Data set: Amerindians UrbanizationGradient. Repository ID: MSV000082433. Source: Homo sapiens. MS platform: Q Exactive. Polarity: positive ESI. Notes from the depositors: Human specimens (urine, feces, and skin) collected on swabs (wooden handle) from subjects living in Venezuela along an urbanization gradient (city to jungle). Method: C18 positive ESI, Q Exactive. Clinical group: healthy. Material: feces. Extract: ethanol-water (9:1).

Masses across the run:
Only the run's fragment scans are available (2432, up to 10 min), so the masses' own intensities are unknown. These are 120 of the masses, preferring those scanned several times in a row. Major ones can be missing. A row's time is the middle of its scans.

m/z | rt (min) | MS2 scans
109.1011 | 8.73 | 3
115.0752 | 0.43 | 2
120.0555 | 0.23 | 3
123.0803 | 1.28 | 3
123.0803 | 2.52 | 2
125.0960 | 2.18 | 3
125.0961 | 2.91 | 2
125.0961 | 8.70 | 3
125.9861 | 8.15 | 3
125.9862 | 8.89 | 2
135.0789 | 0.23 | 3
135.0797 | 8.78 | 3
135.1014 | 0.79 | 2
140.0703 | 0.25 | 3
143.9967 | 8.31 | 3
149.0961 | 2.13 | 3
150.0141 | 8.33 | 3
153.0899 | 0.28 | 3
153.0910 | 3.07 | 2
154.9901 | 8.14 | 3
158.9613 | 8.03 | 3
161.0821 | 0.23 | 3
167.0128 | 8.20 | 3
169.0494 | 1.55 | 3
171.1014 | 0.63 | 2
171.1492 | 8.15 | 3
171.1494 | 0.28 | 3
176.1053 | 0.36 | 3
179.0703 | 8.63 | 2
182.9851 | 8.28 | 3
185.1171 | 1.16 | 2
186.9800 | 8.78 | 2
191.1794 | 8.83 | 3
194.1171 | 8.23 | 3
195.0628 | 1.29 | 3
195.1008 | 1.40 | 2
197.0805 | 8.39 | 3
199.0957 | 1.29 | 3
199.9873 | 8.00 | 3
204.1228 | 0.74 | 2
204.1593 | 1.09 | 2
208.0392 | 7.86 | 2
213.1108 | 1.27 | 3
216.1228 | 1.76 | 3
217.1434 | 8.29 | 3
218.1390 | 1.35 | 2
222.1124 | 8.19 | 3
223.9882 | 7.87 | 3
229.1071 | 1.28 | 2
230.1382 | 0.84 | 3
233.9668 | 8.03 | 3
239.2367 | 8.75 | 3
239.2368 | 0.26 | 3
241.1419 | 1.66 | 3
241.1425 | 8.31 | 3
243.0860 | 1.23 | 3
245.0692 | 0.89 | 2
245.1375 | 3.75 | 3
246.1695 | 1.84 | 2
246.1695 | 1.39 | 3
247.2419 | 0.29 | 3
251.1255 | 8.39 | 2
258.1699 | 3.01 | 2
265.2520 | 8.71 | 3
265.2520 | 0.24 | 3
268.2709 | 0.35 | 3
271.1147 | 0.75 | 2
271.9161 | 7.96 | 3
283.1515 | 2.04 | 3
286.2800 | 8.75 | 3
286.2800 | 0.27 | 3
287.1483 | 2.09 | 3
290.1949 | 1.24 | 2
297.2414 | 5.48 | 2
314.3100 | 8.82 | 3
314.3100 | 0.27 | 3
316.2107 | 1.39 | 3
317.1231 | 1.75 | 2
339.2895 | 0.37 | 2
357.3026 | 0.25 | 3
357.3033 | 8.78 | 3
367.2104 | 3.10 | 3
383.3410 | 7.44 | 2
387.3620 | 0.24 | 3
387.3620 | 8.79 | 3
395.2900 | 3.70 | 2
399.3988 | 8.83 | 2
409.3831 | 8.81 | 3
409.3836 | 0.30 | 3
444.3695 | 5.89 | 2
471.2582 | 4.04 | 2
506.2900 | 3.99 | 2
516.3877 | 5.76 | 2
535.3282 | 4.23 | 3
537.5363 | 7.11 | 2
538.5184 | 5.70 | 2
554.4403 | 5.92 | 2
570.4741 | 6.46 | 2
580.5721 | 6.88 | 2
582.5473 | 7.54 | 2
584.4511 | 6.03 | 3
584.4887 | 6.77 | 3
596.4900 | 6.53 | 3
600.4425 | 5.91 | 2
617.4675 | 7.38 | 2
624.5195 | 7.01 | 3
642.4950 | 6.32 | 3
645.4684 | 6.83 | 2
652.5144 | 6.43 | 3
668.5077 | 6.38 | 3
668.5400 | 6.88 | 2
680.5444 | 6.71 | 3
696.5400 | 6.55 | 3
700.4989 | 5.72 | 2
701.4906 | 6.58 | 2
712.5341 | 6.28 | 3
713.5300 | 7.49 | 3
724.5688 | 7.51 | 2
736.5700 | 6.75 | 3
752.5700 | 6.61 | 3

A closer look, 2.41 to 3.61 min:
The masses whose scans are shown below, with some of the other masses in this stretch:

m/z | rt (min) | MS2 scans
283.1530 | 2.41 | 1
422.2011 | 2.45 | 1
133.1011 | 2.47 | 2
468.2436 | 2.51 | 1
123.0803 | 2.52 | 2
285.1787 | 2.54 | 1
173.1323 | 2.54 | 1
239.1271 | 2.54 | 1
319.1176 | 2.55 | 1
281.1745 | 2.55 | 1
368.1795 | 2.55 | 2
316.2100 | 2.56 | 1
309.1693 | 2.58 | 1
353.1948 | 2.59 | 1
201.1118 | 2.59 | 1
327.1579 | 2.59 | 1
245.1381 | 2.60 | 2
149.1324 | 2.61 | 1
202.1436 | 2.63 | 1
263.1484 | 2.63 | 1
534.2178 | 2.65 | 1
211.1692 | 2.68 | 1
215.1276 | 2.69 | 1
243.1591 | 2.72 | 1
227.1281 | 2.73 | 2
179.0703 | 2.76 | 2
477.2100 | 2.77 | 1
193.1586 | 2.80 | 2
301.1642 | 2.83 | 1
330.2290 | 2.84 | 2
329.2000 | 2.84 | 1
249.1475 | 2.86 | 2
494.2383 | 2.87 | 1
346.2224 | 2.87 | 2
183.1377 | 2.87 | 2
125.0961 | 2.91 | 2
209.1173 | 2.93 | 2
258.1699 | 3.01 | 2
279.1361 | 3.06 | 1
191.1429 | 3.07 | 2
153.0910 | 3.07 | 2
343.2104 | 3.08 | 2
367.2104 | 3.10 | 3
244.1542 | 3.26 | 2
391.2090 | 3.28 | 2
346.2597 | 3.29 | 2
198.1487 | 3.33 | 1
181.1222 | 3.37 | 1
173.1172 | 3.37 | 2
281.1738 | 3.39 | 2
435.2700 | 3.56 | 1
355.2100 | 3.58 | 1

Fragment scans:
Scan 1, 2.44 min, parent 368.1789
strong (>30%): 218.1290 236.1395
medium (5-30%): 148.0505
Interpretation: Ion C17H26N3O6+, likely [M+H]+ of C17H25N3O6; structure open. Confidence 0.93. Class: Pyrimidine nucleosides.
Structure candidates for C17H25N3O6 [M+H]+, most likely first: CCCCCC(O)c1cnc2ccn(C3OC(CO)C(O)C3O)c(=O)n12 (in silico) (15%); not listed (85%)
Assigned peaks: 236.1395: C12H18N3O2+; 218.1290: C12H16N3O+; 148.0505: C7H6N3O+

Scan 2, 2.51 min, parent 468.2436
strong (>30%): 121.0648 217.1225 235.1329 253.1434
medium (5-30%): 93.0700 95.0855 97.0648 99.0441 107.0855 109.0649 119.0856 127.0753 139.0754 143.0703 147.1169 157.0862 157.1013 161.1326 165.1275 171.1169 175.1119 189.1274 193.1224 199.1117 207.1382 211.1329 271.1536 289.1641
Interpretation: Ion C20H38NO11+, likely [M+NH4]+ of C20H34O11; structure open. Confidence 0.99.
Assigned peaks: 289.1641: C14H25O6+; 271.1536: C14H23O5+; 253.1434: C14H21O4+; 235.1329: C14H19O3+; 217.1225: C14H17O2+; 211.1329: C12H19O3+; 207.1382: C13H19O2+; 199.1117: C14H15O+; 193.1224: C12H17O2+; 189.1274: C13H17O+; 175.1119: C12H15O+; 171.1169: C13H15+; 165.1275: C11H17O+; 161.1326: C12H17+; 157.1013: C12H13+; 157.0862: C8H13O3+; 147.1169: C11H15+; 143.0703: C7H11O3+; 139.0754: C8H11O2+; 127.0753: C7H11O2+; 121.0648: C8H9O+; 119.0856: C9H11+; 109.0649: C7H9O+; 107.0855: C8H11+; 99.0441: C5H7O2+; 97.0648: C6H9O+; 95.0855: C7H11+; 93.0700: C7H9+

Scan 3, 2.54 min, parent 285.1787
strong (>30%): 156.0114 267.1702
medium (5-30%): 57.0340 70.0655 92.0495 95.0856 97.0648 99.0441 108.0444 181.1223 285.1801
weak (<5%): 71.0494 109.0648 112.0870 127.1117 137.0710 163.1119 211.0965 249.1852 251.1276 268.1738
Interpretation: Low-mass fragments fit 70.0655 C4H8N+, 57.0340 C3H5O+. Commonly read as 70.0655 (proline immonium), though other structures fit. No formula scored well. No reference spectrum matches.

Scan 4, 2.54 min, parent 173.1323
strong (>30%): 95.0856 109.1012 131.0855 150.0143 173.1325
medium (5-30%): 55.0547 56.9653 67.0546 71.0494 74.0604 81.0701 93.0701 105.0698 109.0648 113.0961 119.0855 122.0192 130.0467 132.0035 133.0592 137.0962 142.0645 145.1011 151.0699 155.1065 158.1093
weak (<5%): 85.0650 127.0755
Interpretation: Best ion formula, uncertain: C13H17+. Confidence 0.87.
Assigned peaks: 173.1325: precursor; 158.1093: C12H14+•; 145.1011: C11H13+ (loss of C2H4); 131.0855: C10H11+ (loss of C3H6); 119.0855: C9H11+ (loss of C4H6); 109.1012: C8H13+ (loss of C5H4); 105.0698: C8H9+ (loss of C5H8); 95.0856: C7H11+ (loss of C6H6); 93.0701: C7H9+ (loss of C6H8); 81.0701: C6H9+ (loss of C7H8); 67.0546: C5H7+; 55.0547: C4H7+

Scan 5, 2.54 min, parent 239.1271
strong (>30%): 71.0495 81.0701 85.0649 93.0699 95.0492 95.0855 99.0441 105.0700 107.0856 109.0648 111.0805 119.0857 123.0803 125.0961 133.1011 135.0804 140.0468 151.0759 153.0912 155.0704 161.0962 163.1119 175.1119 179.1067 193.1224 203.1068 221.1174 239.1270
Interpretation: Ion formula C13H19O4+; adduct and structure open. Confidence 1.00.
Assigned peaks: 239.1270: precursor; 221.1174: C13H17O3+ (loss of H2O); 203.1068: C13H15O2+ (loss of 2 H2O); 193.1224: C12H17O2+ (loss of CH2O2); 179.1067: C11H15O2+ (loss of C2H4O2); 175.1119: C12H15O+ (loss of CH2O2 + H2O); 163.1119: C11H15O+ (loss of C2H4O3); 161.0962: C11H13O+ (loss of C2H6O3); 155.0704: C8H11O3+ (loss of C5H8O); 153.0912: C9H13O2+ (loss of C4H6O2); 151.0759: C9H11O2+ (loss of C4H8O2); 140.0468: C7H8O3+•; 119.0857: C9H11+; 111.0805: C7H11O+; 109.0648: C7H9O+; 107.0856: C8H11+; 105.0700: C8H9+; 99.0441: C5H7O2+; 95.0855: C7H11+; 95.0492: C6H7O+; 93.0699: C7H9+; 85.0649: C5H9O+; 81.0701: C6H9+; 71.0495: C4H7O+

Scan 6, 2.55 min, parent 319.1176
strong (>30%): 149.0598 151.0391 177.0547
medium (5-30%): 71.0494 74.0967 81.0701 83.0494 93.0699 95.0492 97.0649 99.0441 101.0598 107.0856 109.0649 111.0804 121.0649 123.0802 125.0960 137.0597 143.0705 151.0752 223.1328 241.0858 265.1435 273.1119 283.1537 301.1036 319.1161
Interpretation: Ion C17H19O6+, likely [M+H]+ of C17H18O6; structure open. Confidence 0.90.
Structure candidates for C17H18O6 [M+H]+, most likely first: COc1cc(C(=O)C(CO)c2ccc(O)c(OC)c2)ccc1O (41%); Erone, COc1cc(C(=O)C(CO)Oc2ccccc2OC)ccc1O (18%); COc1ccc(C(=O)C(O)Cc2ccc(O)c(OC)c2)c(O)c1 (7%); COc1ccc(O)c(C(=O)C(CO)c2ccc(OC)c(O)c2)c1 (4%); not listed (30%)
Assigned peaks: 319.1161: precursor; 273.1119: C16H17O4+ (loss of CH2O2); 241.0858: C15H13O3+ (loss of C2H6O3); 177.0547: C10H9O3+; 151.0752: C9H11O2+; 151.0391: C8H7O3+; 149.0598: C9H9O2+; 143.0705: C7H11O3+; 137.0597: C8H9O2+; 121.0649: C8H9O+; 111.0804: C7H11O+; 109.0649: C7H9O+; 107.0856: C8H11+; 101.0598: C5H9O2+; 99.0441: C5H7O2+; 97.0649: C6H9O+; 95.0492: C6H7O+; 93.0699: C7H9+; 83.0494: C5H7O+; 81.0701: C6H9+; 71.0494: C4H7O+

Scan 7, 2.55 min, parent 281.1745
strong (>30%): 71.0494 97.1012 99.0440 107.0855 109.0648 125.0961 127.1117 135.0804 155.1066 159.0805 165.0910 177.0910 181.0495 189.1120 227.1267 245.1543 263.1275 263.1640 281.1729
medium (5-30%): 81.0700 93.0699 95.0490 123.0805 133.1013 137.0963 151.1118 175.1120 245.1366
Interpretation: Ion formula C16H25O4+; adduct and structure open. Confidence 0.98.
Assigned peaks: 281.1729: precursor; 263.1640: C16H23O3+ (loss of H2O); 245.1543: C16H21O2+ (loss of 2 H2O); 227.1267: C12H19O4+ (loss of C4H6); 189.1120: C9H17O4+ (loss of C7H8); 181.0495: C9H9O4+; 177.0910: C11H13O2+; 175.1120: C12H15O+; 165.0910: C10H13O2+; 155.1066: C9H15O2+; 151.1118: C10H15O+; 137.0963: C9H13O+; 127.1117: C8H15O+; 109.0648: C7H9O+; 107.0855: C8H11+; 99.0440: C5H7O2+; 97.1012: C7H13+; 95.0490: C6H7O+; 93.0699: C7H9+; 81.0700: C6H9+; 71.0494: C4H7O+

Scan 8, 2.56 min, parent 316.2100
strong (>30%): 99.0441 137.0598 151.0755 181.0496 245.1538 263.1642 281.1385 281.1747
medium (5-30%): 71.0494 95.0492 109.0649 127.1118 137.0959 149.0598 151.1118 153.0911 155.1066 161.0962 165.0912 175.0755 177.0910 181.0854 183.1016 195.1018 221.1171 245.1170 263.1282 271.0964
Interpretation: Ion C16H30NO5+, likely [M+NH4]+ of C16H26O5; structure open. Confidence 0.94.
Assigned peaks: 281.1747: C16H25O4+ (loss of H2O + NH3); 263.1642: C16H23O3+ (loss of 2 H2O + NH3); 245.1538: C16H21O2+; 221.1171: C13H17O3+; 183.1016: C10H15O3+; 165.0912: C10H13O2+; 161.0962: C11H13O+; 155.1066: C9H15O2+; 153.0911: C9H13O2+; 151.1118: C10H15O+; 151.0755: C9H11O2+; 149.0598: C9H9O2+; 137.0959: C9H13O+; 137.0598: C8H9O2+; 127.1118: C8H15O+; 109.0649: C7H9O+; 99.0441: C5H7O2+; 95.0492: C6H7O+; 71.0494: C4H7O+

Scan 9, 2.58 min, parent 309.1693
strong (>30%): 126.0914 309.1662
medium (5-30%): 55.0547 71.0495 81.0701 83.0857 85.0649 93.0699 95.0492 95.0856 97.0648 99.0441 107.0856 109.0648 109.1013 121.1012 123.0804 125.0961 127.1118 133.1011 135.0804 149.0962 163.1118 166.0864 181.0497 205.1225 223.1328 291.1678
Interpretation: Precursor loses C6H10O4 to 163.1118. Low-mass fragments fit 109.1013 C8H13+, 107.0856 C8H11+, 95.0856 C7H11+, 93.0699 C7H9+, 83.0857 C6H11+, 81.0701 C6H9+, 71.0495 C4H7O+, 55.0547 C4H7+. No formula scored well. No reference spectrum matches.

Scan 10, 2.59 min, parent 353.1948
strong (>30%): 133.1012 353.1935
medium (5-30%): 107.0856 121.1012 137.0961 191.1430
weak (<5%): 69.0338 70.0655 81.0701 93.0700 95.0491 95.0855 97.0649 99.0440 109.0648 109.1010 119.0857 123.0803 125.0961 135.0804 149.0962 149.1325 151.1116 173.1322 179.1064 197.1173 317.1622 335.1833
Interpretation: Precursor loses H2O to 335.1833, C6H10O5 to 191.1430. Low-mass fragments fit 173.1322 C13H17+, 149.1325 C11H17+, 119.0857 C9H11+, 109.1010 C8H13+, 107.0856 C8H11+, 95.0855 C7H11+, 93.0700 C7H9+, 81.0701 C6H9+, 70.0655 C4H8N+, 69.0338 C4H5O+. No formula scored well. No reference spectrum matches.

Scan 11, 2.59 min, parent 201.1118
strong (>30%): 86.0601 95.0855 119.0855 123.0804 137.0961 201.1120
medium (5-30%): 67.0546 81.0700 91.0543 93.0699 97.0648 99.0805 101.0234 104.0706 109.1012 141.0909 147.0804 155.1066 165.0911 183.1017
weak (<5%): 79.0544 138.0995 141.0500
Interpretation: Ion C10H17O4+, likely [M+H]+ of C10H16O4; structure open. Confidence 0.83.
Assigned peaks: 201.1120: precursor; 183.1017: C10H15O3+ (loss of H2O); 165.0911: C10H13O2+ (loss of 2 H2O); 155.1066: C9H15O2+ (loss of CH2O2); 147.0804: C10H11O+ (loss of 3 H2O); 141.0909: C8H13O2+ (loss of C2H4O2); 137.0961: C9H13O+ (loss of CH2O2 + H2O); 119.0855: C9H11+; 109.1012: C8H13+ (loss of C2H4O4); 101.0234: C4H5O3+; 99.0805: C6H11O+; 97.0648: C6H9O+; 95.0855: C7H11+; 93.0699: C7H9+; 91.0543: C7H7+; 81.0700: C6H9+; 79.0544: C6H7+; 67.0546: C5H7+

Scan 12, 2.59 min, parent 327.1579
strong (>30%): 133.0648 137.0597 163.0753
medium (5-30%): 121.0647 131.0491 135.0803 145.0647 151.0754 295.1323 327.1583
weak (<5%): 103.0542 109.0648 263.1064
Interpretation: Ion formula C20H23O4+; adduct and structure open. Confidence 1.00.
Assigned peaks: 327.1583: precursor; 295.1323: C19H19O3+ (loss of CH4O); 263.1064: C18H15O2+; 163.0753: C10H11O2+; 151.0754: C9H11O2+; 145.0647: C10H9O+; 137.0597: C8H9O2+; 133.0648: C9H9O+; 131.0491: C9H7O+; 121.0647: C8H9O+; 109.0648: C7H9O+; 103.0542: C8H7+

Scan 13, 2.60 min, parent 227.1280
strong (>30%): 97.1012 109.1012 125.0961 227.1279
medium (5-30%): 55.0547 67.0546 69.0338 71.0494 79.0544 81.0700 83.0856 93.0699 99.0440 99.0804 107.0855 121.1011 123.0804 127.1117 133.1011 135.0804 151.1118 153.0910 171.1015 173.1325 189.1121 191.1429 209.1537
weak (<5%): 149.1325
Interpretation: Ion formula C12H19O4+; adduct and structure open. Confidence 1.00.
Assigned peaks: 227.1279: precursor; 189.1121: C9H17O4+ (loss of C3H2); 171.1015: C9H15O3+ (loss of C3H4O); 153.0910: C9H13O2+ (loss of C3H6O2); 151.1118: C10H15O+ (loss of C2H4O3); 149.1325: C11H17+ (loss of CH2O4); 127.1117: C8H15O+; 109.1012: C8H13+; 107.0855: C8H11+; 99.0804: C6H11O+; 99.0440: C5H7O2+; 97.1012: C7H13+; 93.0699: C7H9+; 83.0856: C6H11+; 81.0700: C6H9+; 79.0544: C6H7+; 71.0494: C4H7O+; 69.0338: C4H5O+; 67.0546: C5H7+; 55.0547: C4H7+

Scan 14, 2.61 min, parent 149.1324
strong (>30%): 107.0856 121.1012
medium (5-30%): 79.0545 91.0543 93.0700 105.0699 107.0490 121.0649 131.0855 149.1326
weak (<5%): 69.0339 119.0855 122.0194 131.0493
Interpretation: Ion formula C11H17+; adduct and structure open. Possibly formed in the source. Confidence 1.00.
Assigned peaks: 149.1326: precursor; 119.0855: C9H11+ (loss of C2H6); 107.0856: C8H11+ (loss of C3H6); 105.0699: C8H9+ (loss of C3H8); 93.0700: C7H9+ (loss of C4H8); 91.0543: C7H7+ (loss of C4H10); 79.0545: C6H7+ (loss of C5H10)

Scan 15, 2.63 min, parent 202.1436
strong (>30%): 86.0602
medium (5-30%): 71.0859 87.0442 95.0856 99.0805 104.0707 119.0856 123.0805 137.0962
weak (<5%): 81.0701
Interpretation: [M+H]+ of C10H19NO3; a weak lead is GABA-C6:0, CCCCCC(=O)NCCCC(=O)O or something close to it. The candidate was generated in silico. Confidence 0.62. Class: Carboxylic acids and derivatives.
Assigned peaks: 137.0962: C9H13O+; 119.0856: C9H11+; 104.0707: C4H10NO2+ (loss of C6H10O); 99.0805: C6H11O+; 95.0856: C7H11+; 87.0442: C4H7O2+; 86.0602: C4H8NO+; 81.0701: C6H9+; 71.0859: C5H11+

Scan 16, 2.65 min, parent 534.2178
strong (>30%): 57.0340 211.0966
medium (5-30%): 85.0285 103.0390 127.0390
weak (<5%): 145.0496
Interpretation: Ion C23H36NO13+, likely [M+NH4]+ of C23H32O13; structure open. Confidence 0.89.
Assigned peaks: 211.0966: C11H15O4+; 145.0496: C6H9O4+; 127.0390: C6H7O3+; 103.0390: C4H7O3+; 85.0285: C4H5O2+; 57.0340: C3H5O+

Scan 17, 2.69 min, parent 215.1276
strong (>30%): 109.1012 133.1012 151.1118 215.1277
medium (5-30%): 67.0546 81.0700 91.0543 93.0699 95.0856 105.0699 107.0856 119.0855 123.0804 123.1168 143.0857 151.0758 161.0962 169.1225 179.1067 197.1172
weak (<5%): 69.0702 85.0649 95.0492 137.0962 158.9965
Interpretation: A weak lead: FA 11:2;O2, C11H18O4, [M+H]+. Confidence 0.60.
Assigned peaks: 215.1277: precursor; 197.1172: C11H17O3+ (loss of H2O); 179.1067: C11H15O2+ (loss of 2 H2O); 169.1225: C10H17O2+ (loss of CH2O2); 161.0962: C11H13O+ (loss of 3 H2O); 151.1118: C10H15O+ (loss of CH2O2 + H2O); 151.0758: C9H11O2+; 143.0857: C11H11+; 137.0962: C9H13O+ (loss of C2H6O3); 123.1168: C9H15+ (loss of C2H4O4); 119.0855: C9H11+; 109.1012: C8H13+; 107.0856: C8H11+; 105.0699: C8H9+; 95.0856: C7H11+; 95.0492: C6H7O+; 93.0699: C7H9+; 91.0543: C7H7+; 85.0649: C5H9O+; 81.0700: C6H9+; 69.0702: C5H9+; 67.0546: C5H7+

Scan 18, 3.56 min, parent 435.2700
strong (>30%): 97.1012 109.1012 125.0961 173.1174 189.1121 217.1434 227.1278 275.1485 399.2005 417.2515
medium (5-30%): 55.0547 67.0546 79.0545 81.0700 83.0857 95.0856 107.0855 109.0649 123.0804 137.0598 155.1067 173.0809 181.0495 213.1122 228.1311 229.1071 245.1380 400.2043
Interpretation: Low-mass fragments fit 109.1012 C8H13+, 107.0855 C8H11+, 97.1012 C7H13+, 95.0856 C7H11+, 83.0857 C6H11+, 81.0700 C6H9+, 79.0545 C6H7+, 67.0546 C5H7+, 55.0547 C4H7+. Candidate ion formulas, none certain: C20H39N2O8+ 0.13. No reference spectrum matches.

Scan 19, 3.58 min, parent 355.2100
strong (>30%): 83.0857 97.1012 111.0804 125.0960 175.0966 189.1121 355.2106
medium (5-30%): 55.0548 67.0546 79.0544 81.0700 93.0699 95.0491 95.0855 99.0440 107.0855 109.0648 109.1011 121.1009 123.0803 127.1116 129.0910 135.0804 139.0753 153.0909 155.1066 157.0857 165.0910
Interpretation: Best ion formula, uncertain: C19H31O6+. Confidence 0.88.
Assigned peaks: 355.2106: precursor; 189.1121: C9H17O4+; 175.0966: C8H15O4+; 165.0910: C10H13O2+; 157.0857: C8H13O3+; 155.1066: C9H15O2+; 153.0909: C9H13O2+; 139.0753: C8H11O2+; 129.0910: C7H13O2+; 127.1116: C8H15O+; 111.0804: C7H11O+; 109.1011: C8H13+; 109.0648: C7H9O+; 107.0855: C8H11+; 99.0440: C5H7O2+; 97.1012: C7H13+; 95.0855: C7H11+; 95.0491: C6H7O+; 93.0699: C7H9+; 83.0857: C6H11+; 81.0700: C6H9+; 79.0544: C6H7+; 67.0546: C5H7+; 55.0548: C4H7+

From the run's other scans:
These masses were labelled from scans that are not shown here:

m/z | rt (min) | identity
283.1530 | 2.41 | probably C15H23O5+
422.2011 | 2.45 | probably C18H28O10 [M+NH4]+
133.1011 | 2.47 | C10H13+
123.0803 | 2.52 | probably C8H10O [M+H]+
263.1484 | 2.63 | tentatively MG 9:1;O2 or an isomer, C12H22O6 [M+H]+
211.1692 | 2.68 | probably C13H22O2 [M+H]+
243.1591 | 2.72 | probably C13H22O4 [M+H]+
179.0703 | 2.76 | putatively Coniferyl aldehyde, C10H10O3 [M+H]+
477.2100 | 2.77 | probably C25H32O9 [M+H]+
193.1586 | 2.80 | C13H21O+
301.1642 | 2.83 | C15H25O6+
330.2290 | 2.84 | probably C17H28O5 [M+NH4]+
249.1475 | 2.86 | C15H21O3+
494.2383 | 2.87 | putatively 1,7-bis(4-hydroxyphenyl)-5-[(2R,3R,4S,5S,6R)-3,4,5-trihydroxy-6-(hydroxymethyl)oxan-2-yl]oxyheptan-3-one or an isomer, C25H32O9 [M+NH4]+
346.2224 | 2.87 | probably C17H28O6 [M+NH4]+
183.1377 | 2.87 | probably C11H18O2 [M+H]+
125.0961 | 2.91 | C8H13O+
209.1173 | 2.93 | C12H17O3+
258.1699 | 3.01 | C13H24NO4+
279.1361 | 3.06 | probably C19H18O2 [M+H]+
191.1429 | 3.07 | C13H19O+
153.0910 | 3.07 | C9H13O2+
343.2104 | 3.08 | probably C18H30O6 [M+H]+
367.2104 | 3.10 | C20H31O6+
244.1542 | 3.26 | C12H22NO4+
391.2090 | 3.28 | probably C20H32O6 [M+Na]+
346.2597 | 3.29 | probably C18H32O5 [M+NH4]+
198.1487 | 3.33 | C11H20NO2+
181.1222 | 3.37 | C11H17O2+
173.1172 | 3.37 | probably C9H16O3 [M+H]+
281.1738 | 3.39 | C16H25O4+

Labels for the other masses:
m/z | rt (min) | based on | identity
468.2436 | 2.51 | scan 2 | probably C20H34O11 [M+NH4]+
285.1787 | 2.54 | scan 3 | unlabelled
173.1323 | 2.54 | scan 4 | tentatively C13H17+
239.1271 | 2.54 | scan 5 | C13H19O4+
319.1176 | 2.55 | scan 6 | probably C17H18O6 [M+H]+
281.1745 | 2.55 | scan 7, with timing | probably [M+H-H2O]+ of the molecule that gives 316.2100 (C16H26O5)
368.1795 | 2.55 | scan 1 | probably C17H25N3O6 [M+H]+
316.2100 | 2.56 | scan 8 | probably C16H26O5 [M+NH4]+
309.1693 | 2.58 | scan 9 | unlabelled
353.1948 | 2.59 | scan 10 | unlabelled
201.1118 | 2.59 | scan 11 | probably C10H16O4 [M+H]+
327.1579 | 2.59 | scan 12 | C20H23O4+
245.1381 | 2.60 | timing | probably [M+H-H2O]+ of the molecule that gives 263.1484 (tentatively MG 9:1;O2 or an isomer)
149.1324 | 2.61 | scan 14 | C11H17+
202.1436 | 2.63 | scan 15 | tentatively GABA-C6:0 or an isomer, C10H19NO3 [M+H]+
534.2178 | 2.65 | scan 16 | probably C23H32O13 [M+NH4]+
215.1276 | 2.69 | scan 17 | tentatively FA 11:2;O2, C11H18O4 [M+H]+
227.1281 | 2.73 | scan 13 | C12H19O4+
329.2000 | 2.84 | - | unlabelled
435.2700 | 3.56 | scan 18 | unlabelled
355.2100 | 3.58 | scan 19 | tentatively C19H31O6+

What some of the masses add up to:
- At 2.56 min, 2 masses probably come from one molecule, C16H26O5: 316.2100 [M+NH4]+ and 281.1745 [M+H-H2O]+.
- At 2.63 min, 2 masses probably come from one molecule, tentatively MG 9:1;O2 or an isomer (C12H22O6): 263.1484 [M+H]+ and 245.1381 [M+H-H2O]+.